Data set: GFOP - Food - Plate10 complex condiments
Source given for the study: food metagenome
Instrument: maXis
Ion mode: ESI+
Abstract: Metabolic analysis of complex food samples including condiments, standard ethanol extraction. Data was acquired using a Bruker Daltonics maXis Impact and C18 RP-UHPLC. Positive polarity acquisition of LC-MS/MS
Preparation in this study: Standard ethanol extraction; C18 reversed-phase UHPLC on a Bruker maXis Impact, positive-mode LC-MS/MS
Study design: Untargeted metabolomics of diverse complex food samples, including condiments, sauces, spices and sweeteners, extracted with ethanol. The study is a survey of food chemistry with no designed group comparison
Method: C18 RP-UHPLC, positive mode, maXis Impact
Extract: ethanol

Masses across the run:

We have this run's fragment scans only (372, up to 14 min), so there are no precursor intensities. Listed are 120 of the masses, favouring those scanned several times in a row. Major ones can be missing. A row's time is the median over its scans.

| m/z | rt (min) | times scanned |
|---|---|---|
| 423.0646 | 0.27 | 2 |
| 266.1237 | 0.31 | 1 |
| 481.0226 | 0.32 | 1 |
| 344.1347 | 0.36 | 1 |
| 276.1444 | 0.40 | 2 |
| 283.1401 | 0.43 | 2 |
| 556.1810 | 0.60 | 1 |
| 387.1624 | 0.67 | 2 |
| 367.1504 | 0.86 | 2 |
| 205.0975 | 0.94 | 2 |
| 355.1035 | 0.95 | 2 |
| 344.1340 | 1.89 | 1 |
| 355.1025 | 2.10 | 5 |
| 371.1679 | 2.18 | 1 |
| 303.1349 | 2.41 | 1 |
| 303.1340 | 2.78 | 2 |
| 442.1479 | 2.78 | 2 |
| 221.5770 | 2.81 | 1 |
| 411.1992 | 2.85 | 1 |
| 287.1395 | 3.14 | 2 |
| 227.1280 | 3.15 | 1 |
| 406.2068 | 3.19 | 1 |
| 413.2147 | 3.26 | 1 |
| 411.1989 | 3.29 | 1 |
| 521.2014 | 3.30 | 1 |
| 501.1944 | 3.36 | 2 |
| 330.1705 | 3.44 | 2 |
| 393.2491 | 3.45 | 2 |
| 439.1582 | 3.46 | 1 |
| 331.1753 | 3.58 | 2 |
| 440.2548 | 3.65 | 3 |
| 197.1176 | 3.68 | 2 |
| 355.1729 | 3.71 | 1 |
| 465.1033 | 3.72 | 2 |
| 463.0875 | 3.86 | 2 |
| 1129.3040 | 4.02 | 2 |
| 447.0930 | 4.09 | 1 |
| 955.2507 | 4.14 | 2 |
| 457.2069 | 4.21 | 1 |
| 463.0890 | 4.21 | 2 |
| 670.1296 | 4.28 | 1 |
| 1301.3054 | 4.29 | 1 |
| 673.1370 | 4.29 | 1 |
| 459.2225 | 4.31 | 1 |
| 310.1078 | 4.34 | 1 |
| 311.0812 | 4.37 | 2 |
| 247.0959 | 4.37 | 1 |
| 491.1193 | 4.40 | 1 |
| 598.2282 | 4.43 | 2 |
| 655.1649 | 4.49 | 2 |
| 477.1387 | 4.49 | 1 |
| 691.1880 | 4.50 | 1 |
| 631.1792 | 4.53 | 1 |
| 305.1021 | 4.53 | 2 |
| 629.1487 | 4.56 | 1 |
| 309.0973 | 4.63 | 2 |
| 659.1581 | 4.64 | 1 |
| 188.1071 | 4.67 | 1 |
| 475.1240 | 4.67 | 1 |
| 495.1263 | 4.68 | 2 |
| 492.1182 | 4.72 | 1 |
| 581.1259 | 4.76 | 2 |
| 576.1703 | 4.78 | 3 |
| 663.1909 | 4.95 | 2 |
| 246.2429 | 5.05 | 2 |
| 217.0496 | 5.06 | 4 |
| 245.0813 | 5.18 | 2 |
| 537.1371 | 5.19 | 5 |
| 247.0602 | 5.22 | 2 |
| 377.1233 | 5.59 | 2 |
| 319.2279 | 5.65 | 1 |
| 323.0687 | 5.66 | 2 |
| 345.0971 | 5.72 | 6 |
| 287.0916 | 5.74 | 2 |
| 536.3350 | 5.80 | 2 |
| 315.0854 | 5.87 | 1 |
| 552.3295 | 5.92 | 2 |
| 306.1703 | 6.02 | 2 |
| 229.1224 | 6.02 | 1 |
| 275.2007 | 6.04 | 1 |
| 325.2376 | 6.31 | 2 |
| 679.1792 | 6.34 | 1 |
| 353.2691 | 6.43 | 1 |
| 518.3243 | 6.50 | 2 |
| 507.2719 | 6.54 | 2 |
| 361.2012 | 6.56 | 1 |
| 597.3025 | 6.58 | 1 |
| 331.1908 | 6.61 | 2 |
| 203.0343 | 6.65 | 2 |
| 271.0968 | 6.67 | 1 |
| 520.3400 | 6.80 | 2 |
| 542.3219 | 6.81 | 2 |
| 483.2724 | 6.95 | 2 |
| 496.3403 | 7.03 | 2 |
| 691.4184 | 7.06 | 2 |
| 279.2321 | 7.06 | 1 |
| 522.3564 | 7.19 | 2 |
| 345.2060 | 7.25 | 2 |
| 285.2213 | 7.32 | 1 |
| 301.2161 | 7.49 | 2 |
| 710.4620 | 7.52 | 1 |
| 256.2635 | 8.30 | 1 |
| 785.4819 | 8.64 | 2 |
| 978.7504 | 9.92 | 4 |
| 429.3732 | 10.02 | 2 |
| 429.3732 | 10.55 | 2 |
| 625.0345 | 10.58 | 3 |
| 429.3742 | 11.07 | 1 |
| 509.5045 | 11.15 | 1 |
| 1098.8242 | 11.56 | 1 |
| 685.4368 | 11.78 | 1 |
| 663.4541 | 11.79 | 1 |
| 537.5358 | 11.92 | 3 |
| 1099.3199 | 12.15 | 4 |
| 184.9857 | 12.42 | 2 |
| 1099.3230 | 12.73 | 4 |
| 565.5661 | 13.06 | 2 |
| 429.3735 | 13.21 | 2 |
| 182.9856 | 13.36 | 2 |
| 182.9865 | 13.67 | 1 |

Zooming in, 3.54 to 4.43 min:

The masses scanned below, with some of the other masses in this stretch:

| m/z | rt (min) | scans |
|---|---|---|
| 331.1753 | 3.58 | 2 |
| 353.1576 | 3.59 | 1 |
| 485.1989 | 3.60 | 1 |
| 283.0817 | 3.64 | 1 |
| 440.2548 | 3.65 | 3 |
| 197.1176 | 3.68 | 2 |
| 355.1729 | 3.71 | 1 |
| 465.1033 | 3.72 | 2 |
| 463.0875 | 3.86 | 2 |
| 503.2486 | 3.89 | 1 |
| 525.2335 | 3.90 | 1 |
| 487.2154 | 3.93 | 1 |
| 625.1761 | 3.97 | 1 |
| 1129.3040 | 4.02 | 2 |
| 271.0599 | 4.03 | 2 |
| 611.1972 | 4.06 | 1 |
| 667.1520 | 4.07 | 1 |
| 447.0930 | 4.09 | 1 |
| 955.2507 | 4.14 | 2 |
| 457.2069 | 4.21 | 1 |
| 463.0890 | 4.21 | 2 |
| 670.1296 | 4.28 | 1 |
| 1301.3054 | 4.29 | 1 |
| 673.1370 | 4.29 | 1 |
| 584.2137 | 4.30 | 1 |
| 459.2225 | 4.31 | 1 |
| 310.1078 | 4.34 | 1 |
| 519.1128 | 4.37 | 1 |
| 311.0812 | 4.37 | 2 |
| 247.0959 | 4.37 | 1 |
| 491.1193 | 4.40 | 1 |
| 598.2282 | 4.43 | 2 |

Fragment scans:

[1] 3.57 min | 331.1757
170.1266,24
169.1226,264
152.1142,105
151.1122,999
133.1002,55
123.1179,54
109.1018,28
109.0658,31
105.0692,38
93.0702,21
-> Ion C16H27O7+, likely [M+H]+ of C16H26O7; structure open.
Chance of each structure for C16H26O7 [M+H]+:
Schizonepetoside D, C=C(COC1OC(CO)C(O)C(O)C1O)C1CCC(C)CC1=O: 10%
Picrocrocin, CC1=C(C=O)C(C)(C)CC(OC2OC(CO)C(O)C(O)C2O)C1: 5%
other: 85%
Assigned peaks:
123.1179 C9H15+
151.1122 C10H15O+
169.1226 C10H17O2+

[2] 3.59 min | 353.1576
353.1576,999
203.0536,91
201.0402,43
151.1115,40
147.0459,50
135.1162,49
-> Comes out with scan 1, and together they fit one molecule, C16H26O7, as [M+H]+ there and [M+Na]+ here. The ion is then C16H26NaO7+.
Chance of each structure for C16H26O7 [M+Na]+:
Picrocrocin, CC1=C(C=O)C(C)(C)CC(OC2OC(CO)C(O)C(O)C2O)C1: 7%
Iridodial glucoside, CC1=COC(OC2OC(CO)C(O)C(O)C2O)C2C(C)CCC12: 6%
CC1(C)C2CC1C(OC1OC(CO)C(O)C(O)C1O)C=C2CO: 4%
other: 83%
Assigned peaks:
135.1162 C10H15+
151.1115 C10H15O+
201.0402 C8H9O6+
203.0536 C6H12NaO6+
353.1576 precursor

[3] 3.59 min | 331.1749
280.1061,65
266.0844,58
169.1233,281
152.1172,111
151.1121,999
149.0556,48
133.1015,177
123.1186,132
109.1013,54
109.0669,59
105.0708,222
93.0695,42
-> Ion C16H27O7+, likely [M+H]+ of C16H26O7; structure open.
Chance of each structure for C16H26O7 [M+H]+:
Schizonepetoside D, C=C(COC1OC(CO)C(O)C(O)C1O)C1CCC(C)CC1=O: 10%
Picrocrocin, CC1=C(C=O)C(C)(C)CC(OC2OC(CO)C(O)C(O)C2O)C1: 5%
other: 85%
Assigned peaks:
93.0695 C7H9+
105.0708 C8H9+
109.1013 C8H13+
133.1015 C10H13+
151.1121 C10H15O+
169.1233 C10H17O2+

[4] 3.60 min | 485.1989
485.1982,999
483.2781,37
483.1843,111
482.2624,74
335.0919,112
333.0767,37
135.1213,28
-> Tentative composition C21H34NaO11+. This scan alone may not settle the call.

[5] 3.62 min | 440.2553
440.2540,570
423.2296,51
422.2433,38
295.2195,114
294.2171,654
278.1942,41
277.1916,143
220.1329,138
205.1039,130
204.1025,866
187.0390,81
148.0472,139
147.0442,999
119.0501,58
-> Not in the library, but it fragments like Dicoumaroyl Spermidine (O=C(C=Cc1ccc(O)cc1)NCCCCNCCCNC(=O)C=Cc1ccc(O)cc1) offset by +2.0157 = +H2. Likely C25H33N3O4, observed as [M+H]+. Reads as two more hydrogens (a reduced form). Treat the relationship as a lead only.
Assigned peaks:
119.0501 C8H7O+
147.0442 C9H7O2+
204.1025 C12H14NO2+
277.1916 C16H25N2O2+
294.2171 C16H28N3O2+
422.2433 C25H32N3O3+ (loss of H2O)
423.2296 C25H31N2O4+ (loss of NH3)
440.2540 precursor

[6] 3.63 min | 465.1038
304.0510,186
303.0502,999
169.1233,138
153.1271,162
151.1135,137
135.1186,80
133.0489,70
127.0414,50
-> Composition C21H21O12+; not identified further. Likely class: Flavonoids.
Assigned peaks:
133.0489 C5H9O4+
303.0502 C15H11O7+

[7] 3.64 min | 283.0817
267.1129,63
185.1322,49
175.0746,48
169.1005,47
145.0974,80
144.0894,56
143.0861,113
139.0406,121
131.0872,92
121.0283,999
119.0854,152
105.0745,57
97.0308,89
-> Mass differences fit C6H10O5 to 121.0283. Candidate ion formulas, none certain: C13H15O7+, score 0.77. Top candidate: [M+H]+ of C13H14O7. Assuming C13H15O7+: peaks explained: 175.0746 C11H11O2+, 143.0861 C11H11+, 121.0283 C7H5O2+, 119.0854 C9H11+. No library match.

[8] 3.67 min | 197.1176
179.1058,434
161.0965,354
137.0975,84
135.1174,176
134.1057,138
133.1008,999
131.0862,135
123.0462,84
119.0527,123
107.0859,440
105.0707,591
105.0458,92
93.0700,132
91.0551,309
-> [M+H]+ of Loliolide (C11H16O3); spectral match. C1(=O)C=C2C(C)(C)CC(O)CC2(C)O1. (Organoheterocyclic compounds / Benzofurans).
Assigned peaks:
91.0551 C7H7+
93.0700 C7H9+
105.0707 C8H9+ (loss of C3H8O3)
107.0859 C8H11+ (loss of C3H6O3)
131.0862 C10H11+
133.1008 C10H13+ (loss of CH2O2 + H2O)
135.1174 C10H15+ (loss of CH2O3)
161.0965 C11H13O+ (loss of 2 H2O)

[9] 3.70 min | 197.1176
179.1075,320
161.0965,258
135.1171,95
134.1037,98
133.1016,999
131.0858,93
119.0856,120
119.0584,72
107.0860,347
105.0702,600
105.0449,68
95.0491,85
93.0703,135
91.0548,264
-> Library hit: Loliolide; C11H16O3; [M+H]+; CC1(C)CC(O)CC2(C)OC(=O)C=C12. Compound class: Organoheterocyclic compounds / Benzofurans.
Assigned peaks:
91.0548 C7H7+
93.0703 C7H9+
95.0491 C6H7O+
105.0702 C8H9+ (loss of C3H8O3)
107.0860 C8H11+ (loss of C3H6O3)
119.0856 C9H11+ (loss of C2H6O3)
131.0858 C10H11+
133.1016 C10H13+ (loss of CH2O2 + H2O)
135.1171 C10H15+ (loss of CH2O3)
161.0965 C11H13O+ (loss of 2 H2O)
179.1075 C11H15O2+ (loss of H2O)

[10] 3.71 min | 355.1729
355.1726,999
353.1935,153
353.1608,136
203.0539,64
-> Tentative composition C16H28NaO7+. This scan alone may not settle the call.

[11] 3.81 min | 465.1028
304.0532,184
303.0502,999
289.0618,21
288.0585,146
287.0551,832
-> Composition C21H21O12+; not identified further. Likely class: Flavonoids.
Assigned peaks:
287.0551 C15H11O6+
303.0502 C15H11O7+

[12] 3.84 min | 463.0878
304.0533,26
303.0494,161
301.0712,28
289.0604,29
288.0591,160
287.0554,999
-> Composition C21H19O12+; not identified further. Likely class: Flavonoids.
Chance of each structure:
O=C(O)C1OC(Oc2cc3c(O)cc(O)cc3[o+]c2-c2ccc(O)c(O)c2)C(O)C(O)C1O as [M]+: 10%
O=C(O)C1OC(Oc2cc(O)c3cc(O)c(-c4ccc(O)c(O)c4)[o+]c3c2)C(O)C(O)C1O as [M]+: 5%
Luteolin 7-glucuronide, O=C(O)C1OC(Oc2cc(O)c3c(=O)cc(-c4ccc(O)c(O)c4)oc3c2)C(O)C(O)C1O as [M+H]+: 4%
other: 81%
Assigned peaks:
287.0554 C15H11O6+
303.0494 C15H11O7+

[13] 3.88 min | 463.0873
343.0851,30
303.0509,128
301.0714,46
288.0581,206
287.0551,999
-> Composition C21H19O12+; not identified further.
Chance of each structure:
O=C(O)C1OC(Oc2cc3c(O)cc(O)cc3[o+]c2-c2ccc(O)c(O)c2)C(O)C(O)C1O as [M]+: 10%
O=C(O)C1OC(Oc2cc(O)c3cc(O)c(-c4ccc(O)c(O)c4)[o+]c3c2)C(O)C(O)C1O as [M]+: 5%
Luteolin 7-glucuronide, O=C(O)C1OC(Oc2cc(O)c3c(=O)cc(-c4ccc(O)c(O)c4)oc3c2)C(O)C(O)C1O as [M+H]+: 4%
other: 81%
Assigned peaks:
287.0551 C15H11O6+
301.0714 C16H13O6+
303.0509 C15H11O7+

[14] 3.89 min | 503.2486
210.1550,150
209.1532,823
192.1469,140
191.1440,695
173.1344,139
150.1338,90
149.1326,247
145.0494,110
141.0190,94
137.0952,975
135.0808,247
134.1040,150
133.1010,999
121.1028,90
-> Ion C24H39O11+, likely [M+H]+ of C24H38O11; structure open. Likely class: Fatty Acyls.
Chance of each structure for C24H38O11 [M+H]+:
Eriojaposide A, CC1=CC(=O)CC(C)(C)C1C=CC(C)OC1OC(COC2OCC(O)C(O)C2O)C(O)C(O)C1O: 27%
CC1=CC(=O)CC(C)(C)C1C=CC(C)OC1OC(COC2OC(CO)C(O)C2O)C(O)C(O)C1O: 10%
3-Oxo-alpha-ionol 9-[apiosyl-(1->6)-glucoside], CC1=CC(=O)CC(C)(C)C1C=CC(C)OC1OC(COC2OCC(O)(CO)C2O)C(O)C(O)C1O: 8%
other: 55%
Assigned peaks:
133.1010 C10H13+
135.0808 C9H11O+
141.0190 C6H5O4+
145.0494 C6H9O4+
149.1326 C11H17+
191.1440 C13H19O+
209.1532 C13H21O2+

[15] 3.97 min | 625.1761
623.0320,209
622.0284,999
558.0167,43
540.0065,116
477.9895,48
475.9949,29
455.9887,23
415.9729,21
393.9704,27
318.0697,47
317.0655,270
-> Composition C28H33O16+; not identified further. Some main peaks are unassigned, so the spectrum may be mixed.

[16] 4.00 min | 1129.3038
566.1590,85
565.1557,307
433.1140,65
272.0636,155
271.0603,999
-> Composition C52H57O28+; not identified further.
Chance of each structure for C26H28O14 [2M+H]+:
Apiin, O=c1cc(-c2ccc(O)cc2)oc2cc(OC3OC(CO)C(O)C(O)C3OC3OCC(O)(CO)C3O)cc(O)c12: 17%
other: 83%
Assigned peaks:
271.0603 C15H11O5+
433.1140 C21H21O10+

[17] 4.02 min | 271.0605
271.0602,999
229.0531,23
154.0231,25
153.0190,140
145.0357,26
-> Composition C15H11O5+; not identified further.
Assigned peaks:
153.0190 C7H5O4+
271.0602 precursor

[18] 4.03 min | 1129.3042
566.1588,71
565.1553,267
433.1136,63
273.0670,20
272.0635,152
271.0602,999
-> Composition C52H57O28+; not identified further.
Chance of each structure for C26H28O14 [2M+H]+:
Apiin, O=c1cc(-c2ccc(O)cc2)oc2cc(OC3OC(CO)C(O)C(O)C3OC3OCC(O)(CO)C3O)cc(O)c12: 17%
other: 83%
Assigned peaks:
271.0602 C15H11O5+
433.1136 C21H21O10+

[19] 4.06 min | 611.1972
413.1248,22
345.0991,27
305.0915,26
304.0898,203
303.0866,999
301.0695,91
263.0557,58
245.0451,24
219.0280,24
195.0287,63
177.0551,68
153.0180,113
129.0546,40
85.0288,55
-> Tentatively Hesperidin, COc1ccc(C2CC(=O)c3c(O)cc(OC4OC(COC5OC(C)C(O)C(O)C5O)C(O)C(O)C4O)cc3O2)cc1O or a related isomer (C28H34O15, [M+H]+).
Assigned peaks:
85.0288 C4H5O2+
129.0546 C6H9O3+
153.0180 C7H5O4+
177.0551 C10H9O3+
195.0287 C9H7O5+
263.0557 C13H11O6+
303.0866 C16H15O6+

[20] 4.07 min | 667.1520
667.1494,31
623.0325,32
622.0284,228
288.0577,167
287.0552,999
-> Tentatively Luteolin 7-O-(2-apiosyl-6-malonyl)-glucoside, O=C(O)CC(=O)OCC1OC(Oc2cc(O)c3c(=O)cc(-c4ccc(O)c(O)c4)oc3c2)C(OC2OCC(O)(CO)C2O)C(O)C1O or a related isomer (C29H30O18, [M+H]+). Likely class: Flavonoids.
Chance of each structure:
Luteolin 7-O-(2-apiosyl-6-malonyl)-glucoside, O=C(O)CC(=O)OCC1OC(Oc2cc(O)c3c(=O)cc(-c4ccc(O)c(O)c4)oc3c2)C(OC2OCC(O)(CO)C2O)C(O)C1O as [M+H]+: 32%
Cyanidin 3-(6''-malonylsambubioside), O=C(O)CC(=O)OCC1OC(Oc2cc3c(O)cc(O)cc3[o+]c2-c2ccc(O)c(O)c2)C(OC2OCC(O)C(O)C2O)C(O)C1O as [M]+: 8%
other: 60%
Assigned peaks:
287.0552 C15H11O6+
667.1494 precursor

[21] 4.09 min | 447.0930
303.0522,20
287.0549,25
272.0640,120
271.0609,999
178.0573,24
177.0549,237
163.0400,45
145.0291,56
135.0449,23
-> Likely apigenin-7-O-glucuronide, O=C(O)C1OC(Oc2cc(O)c3c(=O)cc(-c4ccc(O)cc4)oc3c2)C(O)C(O)C1O or a close isomer (C21H18O11, [M+H]+).
Chance of each structure for C21H18O11 [M+H]+:
apigenin-7-O-glucuronide, O=C(O)C1OC(Oc2cc(O)c3c(=O)cc(-c4ccc(O)cc4)oc3c2)C(O)C(O)C1O: 18%
baicalin, O=C(O)C1OC(Oc2cc3oc(-c4ccccc4)cc(=O)c3c(O)c2O)C(O)C(O)C1O: 8%
other: 74%
Assigned peaks:
145.0291 C9H5O2+
163.0400 C9H7O3+
177.0549 C10H9O3+
271.0609 C15H11O5+

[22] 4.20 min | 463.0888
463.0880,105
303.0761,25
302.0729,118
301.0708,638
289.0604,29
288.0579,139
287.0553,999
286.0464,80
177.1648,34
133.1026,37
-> Composition C21H19O12+; not identified further. Likely class: Flavonoids.
Chance of each structure:
O=C(O)C1OC(Oc2cc3c(O)cc(O)cc3[o+]c2-c2ccc(O)c(O)c2)C(O)C(O)C1O as [M]+: 10%
O=C(O)C1OC(Oc2cc(O)c3cc(O)c(-c4ccc(O)c(O)c4)[o+]c3c2)C(O)C(O)C1O as [M]+: 5%
Luteolin 7-glucuronide, O=C(O)C1OC(Oc2cc(O)c3c(=O)cc(-c4ccc(O)c(O)c4)oc3c2)C(O)C(O)C1O as [M+H]+: 4%
other: 81%
Assigned peaks:
287.0553 C15H11O6+
301.0708 C16H13O6+
463.0880 precursor

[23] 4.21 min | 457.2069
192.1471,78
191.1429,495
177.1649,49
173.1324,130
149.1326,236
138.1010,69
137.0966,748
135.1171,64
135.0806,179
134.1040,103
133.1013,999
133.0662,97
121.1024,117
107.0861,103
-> Ion C22H33O10+, likely [M+H]+ of C22H32O10; structure open.
Chance of each structure for C22H32O10 [M+H]+:
CC1=CC(=O)CC(C)(C)C1C=CC(C)OC1OC(COC(=O)CC(=O)O)C(O)C(O)C1O (in silico): 21%
other: 79%
Assigned peaks:
107.0861 C8H11+
133.1013 C10H13+
135.0806 C9H11O+
135.1171 C10H15+
137.0966 C9H13O+
149.1326 C11H17+
173.1324 C13H17+
177.1649 C13H21+
191.1429 C13H19O+

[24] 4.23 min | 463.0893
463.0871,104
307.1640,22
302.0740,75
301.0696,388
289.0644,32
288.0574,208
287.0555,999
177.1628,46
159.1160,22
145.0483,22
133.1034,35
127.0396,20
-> Composition C21H19O12+; not identified further. Likely class: Flavonoids.
Chance of each structure:
O=C(O)C1OC(Oc2cc3c(O)cc(O)cc3[o+]c2-c2ccc(O)c(O)c2)C(O)C(O)C1O as [M]+: 10%
O=C(O)C1OC(Oc2cc(O)c3cc(O)c(-c4ccc(O)c(O)c4)[o+]c3c2)C(O)C(O)C1O as [M]+: 5%
Luteolin 7-glucuronide, O=C(O)C1OC(Oc2cc(O)c3c(=O)cc(-c4ccc(O)c(O)c4)oc3c2)C(O)C(O)C1O as [M+H]+: 4%
other: 81%
Assigned peaks:
287.0555 C15H11O6+
463.0871 precursor

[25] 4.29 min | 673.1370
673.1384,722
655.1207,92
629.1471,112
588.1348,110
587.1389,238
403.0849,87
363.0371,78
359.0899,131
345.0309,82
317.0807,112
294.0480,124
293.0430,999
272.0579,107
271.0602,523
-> Tentatively Malonylapiin, O=C(O)CC(=O)OCC1OC(Oc2cc(O)c3c(=O)cc(-c4ccc(O)cc4)oc3c2)C(OC2OCC(O)(CO)C2O)C(O)C1O or a related isomer (C29H30O17, [M+Na]+). Likely class: Flavonoids.
Chance of each structure for C29H30O17 [M+Na]+:
Malonylapiin, O=C(O)CC(=O)OCC1OC(Oc2cc(O)c3c(=O)cc(-c4ccc(O)cc4)oc3c2)C(OC2OCC(O)(CO)C2O)C(O)C1O: 11%
other: 89%
Assigned peaks:
271.0602 C15H11O5+
293.0430 C15H10NaO5+
317.0807 C20H13O4+
359.0899 C20H16NaO5+
403.0849 C14H20NaO12+
587.1389 C26H28NaO14+ (loss of C3H2O3)
588.1348 C24H28O17+•
629.1471 C28H30NaO15+ (loss of CO2)
673.1384 precursor

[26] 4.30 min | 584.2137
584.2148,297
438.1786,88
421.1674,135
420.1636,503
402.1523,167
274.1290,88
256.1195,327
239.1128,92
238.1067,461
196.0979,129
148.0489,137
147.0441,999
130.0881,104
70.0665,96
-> Ion C30H34NO11+, likely [M+H]+ of C30H33NO11; structure open.
Assigned peaks:
147.0441 C9H7O2+
196.0979 C10H14NO3+
238.1067 C12H16NO4+
274.1290 C12H20NO6+
402.1523 C18H26O10+•
420.1636 C18H28O11+•
584.2148 precursor

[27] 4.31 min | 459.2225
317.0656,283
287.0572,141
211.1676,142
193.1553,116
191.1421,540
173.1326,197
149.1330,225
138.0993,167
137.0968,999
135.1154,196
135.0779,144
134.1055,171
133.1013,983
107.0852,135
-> Tentatively CC1=CC(=O)CC(C)(C)C1CCC(C)OC1OC(COC(=O)CC(=O)O)C(O)C(O)C1O or a related isomer (C22H34O10, [M+H]+). This scan alone may not settle the call.
Assigned peaks:
107.0852 C8H11+
133.1013 C10H13+
137.0968 C9H13O+
149.1330 C11H17+
173.1326 C13H17+

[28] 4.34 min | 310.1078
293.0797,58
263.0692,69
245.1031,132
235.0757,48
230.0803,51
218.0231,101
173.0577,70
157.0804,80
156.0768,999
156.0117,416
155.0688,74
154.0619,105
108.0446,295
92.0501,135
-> Composition C18H16NO4+; not identified further. This scan alone may not settle the call.

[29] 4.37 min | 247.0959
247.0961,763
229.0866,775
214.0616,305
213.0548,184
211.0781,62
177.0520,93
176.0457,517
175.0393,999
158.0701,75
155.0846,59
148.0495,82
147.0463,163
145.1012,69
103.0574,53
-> Marmesin, C14H14O4, [M+H]+, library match (level 2). SMILES CC(C)(O)C1Cc2cc3ccc(=O)oc3cc2O1. (Phenylpropanoids and polyketides > Coumarins and derivatives).
Assigned peaks:
145.1012 C11H13+
175.0393 C10H7O3+ (loss of C4H8O)
213.0548 C13H9O3+
229.0866 C14H13O3+ (loss of H2O)
247.0961 precursor

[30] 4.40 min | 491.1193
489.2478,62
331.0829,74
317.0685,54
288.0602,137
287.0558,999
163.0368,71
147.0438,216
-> Composition C23H23O12+; not identified further. Likely class: Flavonoids.
Chance of each structure for C23H23O12 [M]+:
Cyanidin 3-(6''-acetyl-galactoside), CC(=O)OCC1OC(Oc2cc3c(O)cc(O)cc3[o+]c2-c2ccc(O)c(O)c2)C(O)C(O)C1O: 10%
other: 90%
Assigned peaks:
147.0438 C9H7O2+
287.0558 C15H11O6+
331.0829 C17H15O7+

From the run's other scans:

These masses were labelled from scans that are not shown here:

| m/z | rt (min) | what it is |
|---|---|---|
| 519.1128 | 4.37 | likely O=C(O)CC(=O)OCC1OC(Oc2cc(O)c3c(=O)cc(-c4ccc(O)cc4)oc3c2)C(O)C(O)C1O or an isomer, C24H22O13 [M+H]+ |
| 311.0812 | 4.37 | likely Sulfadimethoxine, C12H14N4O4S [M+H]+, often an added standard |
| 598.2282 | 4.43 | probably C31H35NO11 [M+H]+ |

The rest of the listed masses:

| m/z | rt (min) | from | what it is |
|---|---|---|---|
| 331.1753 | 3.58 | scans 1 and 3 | probably C16H26O7 [M+H]+ |
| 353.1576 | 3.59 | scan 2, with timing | probably [M+Na]+ of the molecule that gives 331.1753 (C16H26O7) |
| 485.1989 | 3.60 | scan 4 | tentatively C21H34NaO11+ |
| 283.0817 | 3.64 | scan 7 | no label |
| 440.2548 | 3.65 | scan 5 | probably C25H33N3O4 [M+H]+ |
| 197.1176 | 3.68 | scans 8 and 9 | putatively Loliolide, C11H16O3 [M+H]+ |
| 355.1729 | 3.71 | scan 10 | tentatively C16H28NaO7+ |
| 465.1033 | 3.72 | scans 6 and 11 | C21H21O12+ |
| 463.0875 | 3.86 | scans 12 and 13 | C21H19O12+ |
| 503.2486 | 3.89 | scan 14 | probably C24H38O11 [M+H]+ |
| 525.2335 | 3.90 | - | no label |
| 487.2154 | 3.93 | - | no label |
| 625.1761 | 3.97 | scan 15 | probably C28H33O16+ (the spectrum may be mixed) |
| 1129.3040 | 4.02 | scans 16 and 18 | C52H57O28+ |
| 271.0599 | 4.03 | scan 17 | C15H11O5+ |
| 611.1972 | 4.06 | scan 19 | tentatively Hesperidin or an isomer, C28H34O15 [M+H]+ |
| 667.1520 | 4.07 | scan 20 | tentatively Luteolin 7-O-(2-apiosyl-6-malonyl)-glucoside or an isomer, C29H30O18 [M+H]+ |
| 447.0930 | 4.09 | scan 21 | likely apigenin-7-O-glucuronide or an isomer, C21H18O11 [M+H]+ |
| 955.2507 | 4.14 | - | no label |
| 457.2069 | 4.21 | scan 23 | probably C22H32O10 [M+H]+ |
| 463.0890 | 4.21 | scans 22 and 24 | C21H19O12+ |
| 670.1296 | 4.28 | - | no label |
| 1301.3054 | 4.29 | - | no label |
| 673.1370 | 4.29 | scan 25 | tentatively Malonylapiin or an isomer, C29H30O17 [M+Na]+ |
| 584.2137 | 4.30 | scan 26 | probably C30H33NO11 [M+H]+ |
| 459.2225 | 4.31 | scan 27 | tentatively CC1=CC(=O)CC(C)(C)C1CCC(C)OC1OC(COC(=O)CC(=O)O)C(O)C(O)C1O or an isomer, C22H34O10 [M+H]+ |
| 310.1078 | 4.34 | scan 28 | probably C18H16NO4+ |
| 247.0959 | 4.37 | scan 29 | putatively Marmesin, C14H14O4 [M+H]+ |
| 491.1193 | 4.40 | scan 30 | C23H23O12+ |

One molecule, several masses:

- At 3.58 min, 2 masses probably come from one molecule, C16H26O7: 331.1753 [M+H]+ and 353.1576 [M+Na]+.